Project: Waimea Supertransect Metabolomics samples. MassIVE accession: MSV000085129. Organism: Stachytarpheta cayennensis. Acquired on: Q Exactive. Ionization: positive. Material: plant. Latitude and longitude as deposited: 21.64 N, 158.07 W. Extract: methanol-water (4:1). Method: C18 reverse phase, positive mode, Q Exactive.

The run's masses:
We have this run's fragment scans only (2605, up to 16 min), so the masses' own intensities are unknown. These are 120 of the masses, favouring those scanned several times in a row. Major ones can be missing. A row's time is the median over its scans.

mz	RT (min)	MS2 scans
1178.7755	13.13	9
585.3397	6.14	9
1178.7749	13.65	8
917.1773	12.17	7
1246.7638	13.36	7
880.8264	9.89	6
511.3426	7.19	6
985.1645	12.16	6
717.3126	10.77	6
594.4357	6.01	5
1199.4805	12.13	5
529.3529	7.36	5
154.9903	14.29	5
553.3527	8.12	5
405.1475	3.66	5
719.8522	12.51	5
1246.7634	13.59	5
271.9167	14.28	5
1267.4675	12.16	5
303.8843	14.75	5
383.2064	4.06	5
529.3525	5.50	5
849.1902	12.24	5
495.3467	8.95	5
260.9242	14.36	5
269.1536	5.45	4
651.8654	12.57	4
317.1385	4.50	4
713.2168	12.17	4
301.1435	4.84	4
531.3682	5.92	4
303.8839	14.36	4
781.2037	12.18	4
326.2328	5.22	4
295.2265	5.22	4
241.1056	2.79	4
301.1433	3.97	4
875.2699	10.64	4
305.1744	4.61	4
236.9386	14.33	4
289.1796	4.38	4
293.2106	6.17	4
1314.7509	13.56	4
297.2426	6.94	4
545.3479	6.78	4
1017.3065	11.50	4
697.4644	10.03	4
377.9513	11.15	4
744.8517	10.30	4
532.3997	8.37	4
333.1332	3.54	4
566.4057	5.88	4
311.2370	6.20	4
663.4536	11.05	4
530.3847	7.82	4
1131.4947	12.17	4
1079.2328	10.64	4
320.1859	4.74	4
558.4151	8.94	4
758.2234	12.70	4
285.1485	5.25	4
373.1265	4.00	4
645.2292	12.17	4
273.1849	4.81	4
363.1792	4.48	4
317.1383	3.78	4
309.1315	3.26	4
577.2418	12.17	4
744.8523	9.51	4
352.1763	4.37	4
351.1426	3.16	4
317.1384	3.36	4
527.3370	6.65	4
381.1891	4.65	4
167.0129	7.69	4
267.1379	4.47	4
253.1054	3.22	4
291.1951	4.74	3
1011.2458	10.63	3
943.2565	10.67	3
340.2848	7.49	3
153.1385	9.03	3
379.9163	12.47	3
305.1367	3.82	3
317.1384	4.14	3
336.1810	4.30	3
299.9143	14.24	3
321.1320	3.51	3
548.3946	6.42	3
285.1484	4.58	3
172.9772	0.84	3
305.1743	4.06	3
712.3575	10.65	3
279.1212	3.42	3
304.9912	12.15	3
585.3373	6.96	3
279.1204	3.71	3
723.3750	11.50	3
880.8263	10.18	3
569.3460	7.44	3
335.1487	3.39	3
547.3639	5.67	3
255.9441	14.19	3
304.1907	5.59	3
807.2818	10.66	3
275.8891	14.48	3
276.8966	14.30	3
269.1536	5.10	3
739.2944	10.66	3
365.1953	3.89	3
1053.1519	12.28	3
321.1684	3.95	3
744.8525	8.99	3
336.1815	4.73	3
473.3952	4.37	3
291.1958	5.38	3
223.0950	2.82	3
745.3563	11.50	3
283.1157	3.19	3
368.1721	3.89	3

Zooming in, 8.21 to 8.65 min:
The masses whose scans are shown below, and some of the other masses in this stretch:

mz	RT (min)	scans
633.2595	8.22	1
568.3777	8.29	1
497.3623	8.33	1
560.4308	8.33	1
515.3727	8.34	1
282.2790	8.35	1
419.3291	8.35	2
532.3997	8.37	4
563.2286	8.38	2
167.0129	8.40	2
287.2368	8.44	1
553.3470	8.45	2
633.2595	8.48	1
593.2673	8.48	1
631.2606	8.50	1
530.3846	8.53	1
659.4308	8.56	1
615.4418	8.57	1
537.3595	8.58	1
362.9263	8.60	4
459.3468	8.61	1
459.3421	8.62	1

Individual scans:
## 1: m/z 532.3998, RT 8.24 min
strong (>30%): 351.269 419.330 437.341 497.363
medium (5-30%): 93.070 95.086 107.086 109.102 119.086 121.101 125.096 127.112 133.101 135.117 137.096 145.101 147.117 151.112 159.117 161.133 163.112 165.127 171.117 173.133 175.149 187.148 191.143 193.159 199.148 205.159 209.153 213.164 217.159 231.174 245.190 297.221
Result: Tentatively Alisol B 23-acetate, CC(=O)OC(CC(C)C1=C2CC(O)C3C4(C)CCC(=O)C(C)(C)C4CCC3(C)C2(C)CC1)C1OC1(C)C (C32H50O5, [M+NH4]+). Confidence 0.52.
Possible structures for C32H50O5 [M+NH4]+ (probability): Alisol B 23-acetate, CC(=O)OC(CC(C)C1=C2CC(O)C3C4(C)CCC(=O)C(C)(C)C4CCC3(C)C2(C)CC1)C1OC1(C)C (52%); CC(=O)OC(CC(C)C1=C2CC(O)C3C4(C)CCC(=O)C(C)(C)C4CCC3(C)C2(C)CC1)C(=O)C(C)C (7%); other (41%)
Peaks: 93.070 C7H9+; 95.086 C7H11+; 107.086 C8H11+; 109.102 C8H13+; 119.086 C9H11+; 121.101 C9H13+; 125.096 C8H13O+; 127.112 C8H15O+; 133.101 C10H13+; 135.117 C10H15+; 137.096 C9H13O+; 145.101 C11H13+; 147.117 C11H15+; 151.112 C10H15O+; 159.117 C12H15+; 161.133 C12H17+; 163.112 C11H15O+; 165.127 C11H17O+; 171.117 C13H15+; 173.133 C13H17+; 175.149 C13H19+; 187.148 C14H19+; 191.143 C13H19O+; 193.159 C13H21O+; 199.148 C15H19+; 205.159 C14H21O+; 209.153 C13H21O2+; 213.164 C16H21+; 217.159 C15H21O+; 231.174 C16H23O+; 245.190 C17H25O+; 297.221 C21H29O+; 419.330 C30H43O+; 437.341 C30H45O2+; 497.363 C32H49O4+ (loss of H2O + NH3)

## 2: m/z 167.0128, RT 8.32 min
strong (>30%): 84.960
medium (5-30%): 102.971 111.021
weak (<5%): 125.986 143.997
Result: Likely inorganic or metal-containing ion. Confidence 0.80.

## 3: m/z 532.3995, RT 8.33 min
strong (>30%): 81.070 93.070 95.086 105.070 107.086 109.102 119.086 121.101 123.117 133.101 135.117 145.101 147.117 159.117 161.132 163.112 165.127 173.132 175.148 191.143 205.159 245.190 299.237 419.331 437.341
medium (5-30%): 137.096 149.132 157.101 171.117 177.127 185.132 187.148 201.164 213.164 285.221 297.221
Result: Tentatively Alisol B 23-acetate, CC(=O)OC(CC(C)C1=C2CC(O)C3C4(C)CCC(=O)C(C)(C)C4CCC3(C)C2(C)CC1)C1OC1(C)C or a related isomer (C32H50O5, [M+NH4]+). Confidence 0.51. Likely class: Prenol lipids.
Possible structures for C32H50O5 [M+NH4]+ (probability): Alisol B 23-acetate, CC(=O)OC(CC(C)C1=C2CC(O)C3C4(C)CCC(=O)C(C)(C)C4CCC3(C)C2(C)CC1)C1OC1(C)C (25%); other (75%)
Peaks: 81.070 C6H9+; 93.070 C7H9+; 95.086 C7H11+; 105.070 C8H9+; 107.086 C8H11+; 109.102 C8H13+; 119.086 C9H11+; 121.101 C9H13+; 123.117 C9H15+; 133.101 C10H13+; 135.117 C10H15+; 137.096 C9H13O+; 145.101 C11H13+; 147.117 C11H15+; 149.132 C11H17+; 157.101 C12H13+; 159.117 C12H15+; 161.132 C12H17+; 163.112 C11H15O+; 165.127 C11H17O+; 171.117 C13H15+; 173.132 C13H17+; 175.148 C13H19+; 177.127 C12H17O+; 185.132 C14H17+; 187.148 C14H19+; 191.143 C13H19O+; 201.164 C15H21+; 205.159 C14H21O+; 213.164 C16H21+; 245.190 C17H25O+; 285.221 C20H29O+; 297.221 C21H29O+; 299.237 C21H31O+; 419.331 C30H43O+; 437.341 C30H45O2+

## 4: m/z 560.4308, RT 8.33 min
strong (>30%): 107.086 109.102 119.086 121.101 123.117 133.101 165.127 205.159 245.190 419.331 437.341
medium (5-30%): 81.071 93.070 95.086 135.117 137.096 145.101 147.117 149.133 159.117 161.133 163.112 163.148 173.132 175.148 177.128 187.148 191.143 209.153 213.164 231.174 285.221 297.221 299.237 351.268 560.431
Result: Ion formula probably C34H58NO5+. Confidence 0.83.
Peaks: 81.071 C6H9+; 93.070 C7H9+; 95.086 C7H11+; 107.086 C8H11+; 109.102 C8H13+; 119.086 C9H11+; 121.101 C9H13+; 123.117 C9H15+; 133.101 C10H13+; 135.117 C10H15+; 137.096 C9H13O+; 145.101 C11H13+; 147.117 C11H15+; 149.133 C11H17+; 159.117 C12H15+; 161.133 C12H17+; 163.112 C11H15O+; 163.148 C12H19+; 165.127 C11H17O+; 173.132 C13H17+; 175.148 C13H19+; 177.128 C12H17O+; 187.148 C14H19+; 191.143 C13H19O+; 205.159 C14H21O+; 209.153 C13H21O2+; 213.164 C16H21+; 231.174 C16H23O+; 245.190 C17H25O+; 285.221 C20H29O+; 297.221 C21H29O+; 299.237 C21H31O+; 560.431 precursor

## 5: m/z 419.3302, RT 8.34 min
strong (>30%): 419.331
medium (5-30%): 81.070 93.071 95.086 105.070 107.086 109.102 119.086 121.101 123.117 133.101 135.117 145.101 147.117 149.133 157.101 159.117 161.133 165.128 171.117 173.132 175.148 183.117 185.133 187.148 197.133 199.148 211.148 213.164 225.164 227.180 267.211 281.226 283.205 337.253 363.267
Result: Ion formula probably C30H43O+. Confidence 0.76.
Peaks: 81.070 C6H9+; 93.071 C7H9+; 95.086 C7H11+; 105.070 C8H9+; 107.086 C8H11+; 109.102 C8H13+; 119.086 C9H11+; 121.101 C9H13+; 123.117 C9H15+; 133.101 C10H13+; 135.117 C10H15+; 145.101 C11H13+; 147.117 C11H15+; 149.133 C11H17+; 157.101 C12H13+; 159.117 C12H15+; 161.133 C12H17+; 165.128 C11H17O+; 171.117 C13H15+; 173.132 C13H17+; 175.148 C13H19+; 183.117 C14H15+; 185.133 C14H17+; 187.148 C14H19+; 197.133 C15H17+; 199.148 C15H19+; 211.148 C16H19+; 213.164 C16H21+; 225.164 C17H21+; 227.180 C17H23+; 267.211 C20H27+; 281.226 C21H29+; 283.205 C20H27O+; 337.253 C24H33O+ (loss of C6H10); 363.267 C26H35O+ (loss of C4H8); 419.331 precursor

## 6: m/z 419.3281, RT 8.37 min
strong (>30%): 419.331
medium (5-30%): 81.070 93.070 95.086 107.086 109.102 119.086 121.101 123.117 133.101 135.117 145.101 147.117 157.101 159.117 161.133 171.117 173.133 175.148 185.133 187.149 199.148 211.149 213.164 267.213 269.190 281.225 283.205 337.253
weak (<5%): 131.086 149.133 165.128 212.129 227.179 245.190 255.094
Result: Ion formula probably C30H43O+. Confidence 0.76.
Peaks: 81.070 C6H9+; 93.070 C7H9+; 95.086 C7H11+; 107.086 C8H11+; 109.102 C8H13+; 119.086 C9H11+; 121.101 C9H13+; 123.117 C9H15+; 131.086 C10H11+; 133.101 C10H13+; 135.117 C10H15+; 145.101 C11H13+; 147.117 C11H15+; 149.133 C11H17+; 157.101 C12H13+; 159.117 C12H15+; 161.133 C12H17+; 165.128 C11H17O+; 171.117 C13H15+; 173.133 C13H17+; 175.148 C13H19+; 185.133 C14H17+; 187.149 C14H19+; 199.148 C15H19+; 211.149 C16H19+; 213.164 C16H21+; 245.190 C17H25O+; 269.190 C19H25O+; 283.205 C20H27O+; 337.253 C24H33O+ (loss of C6H10); 419.331 precursor

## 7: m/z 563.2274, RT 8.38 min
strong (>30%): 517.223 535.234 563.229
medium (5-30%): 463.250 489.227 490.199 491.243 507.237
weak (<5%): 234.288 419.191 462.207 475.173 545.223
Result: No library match. Ranked ion formulas (unconfirmed): C32H35O9+, score 0.88. If right, neutral C32H34O9, [M+H]+. If C32H35O9+: fragments: 535.234 C31H35O8+, 517.223 C31H33O7+, 507.237 C30H35O7+, 491.243 C30H35O6+, 489.227 C30H33O6+, 463.250 C29H35O5+. Losses from the precursor: CO to 535.234, CH2O2 to 517.223.

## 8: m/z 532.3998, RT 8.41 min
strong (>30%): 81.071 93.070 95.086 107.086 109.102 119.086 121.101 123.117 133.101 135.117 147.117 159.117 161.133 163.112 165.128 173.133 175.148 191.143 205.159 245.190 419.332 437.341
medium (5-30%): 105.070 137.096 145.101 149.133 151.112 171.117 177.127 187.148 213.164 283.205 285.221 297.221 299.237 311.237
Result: Tentatively Alisol B 23-acetate, CC(=O)OC(CC(C)C1=C2CC(O)C3C4(C)CCC(=O)C(C)(C)C4CCC3(C)C2(C)CC1)C1OC1(C)C or a related isomer (C32H50O5, [M+NH4]+). Confidence 0.51.
Possible structures for C32H50O5 [M+NH4]+ (probability): Alisol B 23-acetate, CC(=O)OC(CC(C)C1=C2CC(O)C3C4(C)CCC(=O)C(C)(C)C4CCC3(C)C2(C)CC1)C1OC1(C)C (25%); other (75%)
Peaks: 81.071 C6H9+; 93.070 C7H9+; 95.086 C7H11+; 105.070 C8H9+; 107.086 C8H11+; 109.102 C8H13+; 119.086 C9H11+; 121.101 C9H13+; 123.117 C9H15+; 133.101 C10H13+; 135.117 C10H15+; 137.096 C9H13O+; 145.101 C11H13+; 147.117 C11H15+; 149.133 C11H17+; 151.112 C10H15O+; 159.117 C12H15+; 161.133 C12H17+; 163.112 C11H15O+; 165.128 C11H17O+; 171.117 C13H15+; 173.133 C13H17+; 175.148 C13H19+; 177.127 C12H17O+; 187.148 C14H19+; 191.143 C13H19O+; 205.159 C14H21O+; 213.164 C16H21+; 245.190 C17H25O+; 283.205 C20H27O+; 285.221 C20H29O+; 297.221 C21H29O+; 299.237 C21H31O+; 311.237 C22H31O+; 419.332 C30H43O+; 437.341 C30H45O2+

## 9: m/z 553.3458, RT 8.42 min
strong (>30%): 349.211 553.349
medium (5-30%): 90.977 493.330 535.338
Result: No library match. Ranked ion formulas (unconfirmed): C27H50N2NaO8+, score 0.66; C29H49N2O8+, score 0.34. If right, neutral C27H50N2O8, [M+Na]+. If C27H50N2NaO8+: fragments: 535.338 C27H48N2NaO7+, 493.330 C27H45N2O6+, 349.211 C17H30N2NaO4+. Losses from the precursor: H2O to 535.338.

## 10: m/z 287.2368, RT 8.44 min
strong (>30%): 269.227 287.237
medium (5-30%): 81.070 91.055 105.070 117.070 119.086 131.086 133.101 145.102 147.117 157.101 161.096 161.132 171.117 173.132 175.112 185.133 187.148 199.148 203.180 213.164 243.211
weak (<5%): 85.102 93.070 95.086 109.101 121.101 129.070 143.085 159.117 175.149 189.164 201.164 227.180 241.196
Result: Composition C20H31O+; not identified further. Confidence 1.00.
Peaks: 81.070 C6H9+; 85.102 C6H13+; 91.055 C7H7+; 93.070 C7H9+; 95.086 C7H11+; 105.070 C8H9+; 109.101 C8H13+; 117.070 C9H9+; 119.086 C9H11+; 121.101 C9H13+; 129.070 C10H9+; 131.086 C10H11+; 133.101 C10H13+; 143.085 C11H11+; 145.102 C11H13+; 147.117 C11H15+; 157.101 C12H13+; 159.117 C12H15+; 161.096 C11H13O+; 161.132 C12H17+; 171.117 C13H15+; 173.132 C13H17+; 175.112 C12H15O+; 175.149 C13H19+; 185.133 C14H17+; 187.148 C14H19+; 189.164 C14H21+ (loss of C6H10O); 199.148 C15H19+ (loss of C5H12O); 201.164 C15H21+ (loss of C5H10O); 203.180 C15H23+ (loss of C5H8O); 213.164 C16H21+ (loss of C4H10O); 227.180 C17H23+ (loss of C3H8O); 241.196 C18H25+ (loss of C2H6O); 243.211 C18H27+ (loss of C2H4O); 269.227 C20H29+ (loss of H2O); 287.237 precursor

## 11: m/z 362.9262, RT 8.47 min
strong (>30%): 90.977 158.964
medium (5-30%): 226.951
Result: Likely salt cluster ion. Confidence 0.80.

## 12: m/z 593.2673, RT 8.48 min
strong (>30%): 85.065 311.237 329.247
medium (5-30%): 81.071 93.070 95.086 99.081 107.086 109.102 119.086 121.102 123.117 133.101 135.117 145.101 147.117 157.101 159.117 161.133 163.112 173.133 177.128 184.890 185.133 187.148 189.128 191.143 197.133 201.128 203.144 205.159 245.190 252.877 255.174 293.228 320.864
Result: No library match. Ranked ion formulas (unconfirmed): C24H41N4O13+, score 0.11. Small ions: 173.133 C13H17+, 163.112 C11H15O+, 161.133 C12H17+, 159.117 C12H15+, 157.101 C12H13+, 147.117 C11H15+, 145.101 C11H13+, 135.117 C10H15+, 133.101 C10H13+, 123.117 C9H15+, 121.102 C9H13+, 119.086 C9H11+, 109.102 C8H13+, 107.086 C8H11+, 99.081 C6H11O+, 95.086 C7H11+, 93.070 C7H9+, 85.065 C5H9O+, 81.071 C6H9+.

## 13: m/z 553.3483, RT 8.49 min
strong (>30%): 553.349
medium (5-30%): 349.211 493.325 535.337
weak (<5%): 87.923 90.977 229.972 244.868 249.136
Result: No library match. Ranked ion formulas (unconfirmed): C27H50N2NaO8+, score 0.17. Losses from the precursor: H2O to 535.337.

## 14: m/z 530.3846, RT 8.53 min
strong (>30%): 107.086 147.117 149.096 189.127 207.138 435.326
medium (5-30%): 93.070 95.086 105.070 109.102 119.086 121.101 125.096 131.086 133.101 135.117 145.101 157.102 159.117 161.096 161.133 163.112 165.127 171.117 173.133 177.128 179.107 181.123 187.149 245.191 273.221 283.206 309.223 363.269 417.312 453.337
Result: Likely formula C32H48O5 ([M+NH4]+, ion C32H52NO5+). Confidence 0.95.
Peaks: 93.070 C7H9+; 95.086 C7H11+; 105.070 C8H9+; 107.086 C8H11+; 109.102 C8H13+; 119.086 C9H11+; 121.101 C9H13+; 125.096 C8H13O+; 131.086 C10H11+; 133.101 C10H13+; 135.117 C10H15+; 145.101 C11H13+; 147.117 C11H15+; 149.096 C10H13O+; 157.102 C12H13+; 159.117 C12H15+; 161.096 C11H13O+; 161.133 C12H17+; 163.112 C11H15O+; 165.127 C11H17O+; 171.117 C13H15+; 173.133 C13H17+; 177.128 C12H17O+; 179.107 C11H15O2+; 181.123 C11H17O2+; 187.149 C14H19+; 189.127 C13H17O+; 207.138 C13H19O2+; 245.191 C17H25O+; 273.221 C19H29O+; 283.206 C20H27O+; 309.223 C22H29O+; 435.326 C30H43O2+; 453.337 C30H45O3+ (loss of C2H7NO2)

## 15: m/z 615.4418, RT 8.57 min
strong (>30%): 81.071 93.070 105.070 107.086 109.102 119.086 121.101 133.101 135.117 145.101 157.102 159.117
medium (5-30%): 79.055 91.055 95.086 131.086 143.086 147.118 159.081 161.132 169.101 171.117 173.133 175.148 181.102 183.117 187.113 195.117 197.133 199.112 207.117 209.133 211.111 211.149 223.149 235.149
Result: Composition C41H59O4+; not identified further. Confidence 0.93.
Peaks: 79.055 C6H7+; 81.071 C6H9+; 91.055 C7H7+; 93.070 C7H9+; 95.086 C7H11+; 105.070 C8H9+; 107.086 C8H11+; 109.102 C8H13+; 119.086 C9H11+; 121.101 C9H13+; 131.086 C10H11+; 133.101 C10H13+; 135.117 C10H15+; 143.086 C11H11+; 145.101 C11H13+; 147.118 C11H15+; 157.102 C12H13+; 159.081 C11H11O+; 159.117 C12H15+; 161.132 C12H17+; 169.101 C13H13+; 171.117 C13H15+; 173.133 C13H17+; 175.148 C13H19+; 181.102 C14H13+; 183.117 C14H15+; 187.113 C13H15O+; 195.117 C15H15+; 197.133 C15H17+; 199.112 C14H15O+; 207.117 C16H15+; 209.133 C16H17+; 211.111 C15H15O+; 211.149 C16H19+; 223.149 C17H19+; 235.149 C18H19+

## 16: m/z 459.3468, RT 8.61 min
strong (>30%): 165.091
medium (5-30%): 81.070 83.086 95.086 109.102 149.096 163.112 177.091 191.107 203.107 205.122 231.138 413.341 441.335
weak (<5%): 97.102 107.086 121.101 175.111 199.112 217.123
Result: Composition C29H47O4+; not identified further. Confidence 1.00.
Peaks: 81.070 C6H9+; 83.086 C6H11+; 95.086 C7H11+; 97.102 C7H13+; 109.102 C8H13+; 149.096 C10H13O+; 163.112 C11H15O+; 165.091 C10H13O2+; 177.091 C11H13O2+; 191.107 C12H15O2+; 199.112 C14H15O+; 203.107 C13H15O2+; 205.122 C13H17O2+; 231.138 C15H19O2+; 413.341 C28H45O2+ (loss of CH2O2); 441.335 C29H45O3+ (loss of H2O)

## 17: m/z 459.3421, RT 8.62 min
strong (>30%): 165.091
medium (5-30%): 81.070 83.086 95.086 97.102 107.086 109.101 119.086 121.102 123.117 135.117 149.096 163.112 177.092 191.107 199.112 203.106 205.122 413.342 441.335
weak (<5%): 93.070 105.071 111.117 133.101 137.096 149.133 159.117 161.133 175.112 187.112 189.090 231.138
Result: Ion C24H47N2O6+; neutral C24H46N2O6, RDBE 3; structure open.
Peaks: 81.070 C6H9+; 83.086 C6H11+; 93.070 C7H9+; 95.086 C7H11+; 97.102 C7H13+; 105.071 C8H9+; 107.086 C8H11+; 109.101 C8H13+; 111.117 C8H15+; 119.086 C9H11+; 121.102 C9H13+; 123.117 C9H15+; 135.117 C10H15+; 149.096 C10H13O+; 149.133 C11H17+; 163.112 C11H15O+; 165.091 C10H13O2+; 177.092 C11H13O2+; 191.107 C12H15O2+; 199.112 C14H15O+; 203.106 C13H15O2+; 205.122 C13H17O2+; 231.138 C15H19O2+; 441.335 C24H45N2O5+ (loss of H2O)

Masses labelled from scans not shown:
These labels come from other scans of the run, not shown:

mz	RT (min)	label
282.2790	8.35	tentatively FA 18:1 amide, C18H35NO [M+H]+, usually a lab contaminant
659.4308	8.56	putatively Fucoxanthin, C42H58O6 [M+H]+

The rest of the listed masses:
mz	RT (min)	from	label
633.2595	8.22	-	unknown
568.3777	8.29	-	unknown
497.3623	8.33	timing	probably [M+H-H2O]+ of the molecule that gives 532.3997 (tentatively Alisol B 23-acetate)
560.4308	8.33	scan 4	tentatively C34H58NO5+
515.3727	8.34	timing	probably [M+H]+ of the molecule that gives 532.3997 (tentatively Alisol B 23-acetate)
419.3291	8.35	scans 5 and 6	tentatively C30H43O+
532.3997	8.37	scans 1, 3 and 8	tentatively Alisol B 23-acetate, C32H50O5 [M+NH4]+
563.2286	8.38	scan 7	unknown
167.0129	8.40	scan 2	probably an inorganic or metal-containing ion
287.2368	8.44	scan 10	C20H31O+
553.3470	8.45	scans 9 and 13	unknown
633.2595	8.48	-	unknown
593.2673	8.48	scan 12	unknown
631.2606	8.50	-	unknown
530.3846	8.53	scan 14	probably C32H48O5 [M+NH4]+
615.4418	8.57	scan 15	C41H59O4+
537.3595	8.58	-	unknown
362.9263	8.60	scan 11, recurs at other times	probably a salt cluster ion (perhaps background, or a peak's tail)
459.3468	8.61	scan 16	C29H47O4+
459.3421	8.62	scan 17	C24H47N2O6+

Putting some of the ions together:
- At 8.37 min, 3 masses probably come from one molecule, tentatively Alisol B 23-acetate (C32H50O5): 532.3997 [M+NH4]+, 515.3727 [M+H]+ and 497.3623 [M+H-H2O]+.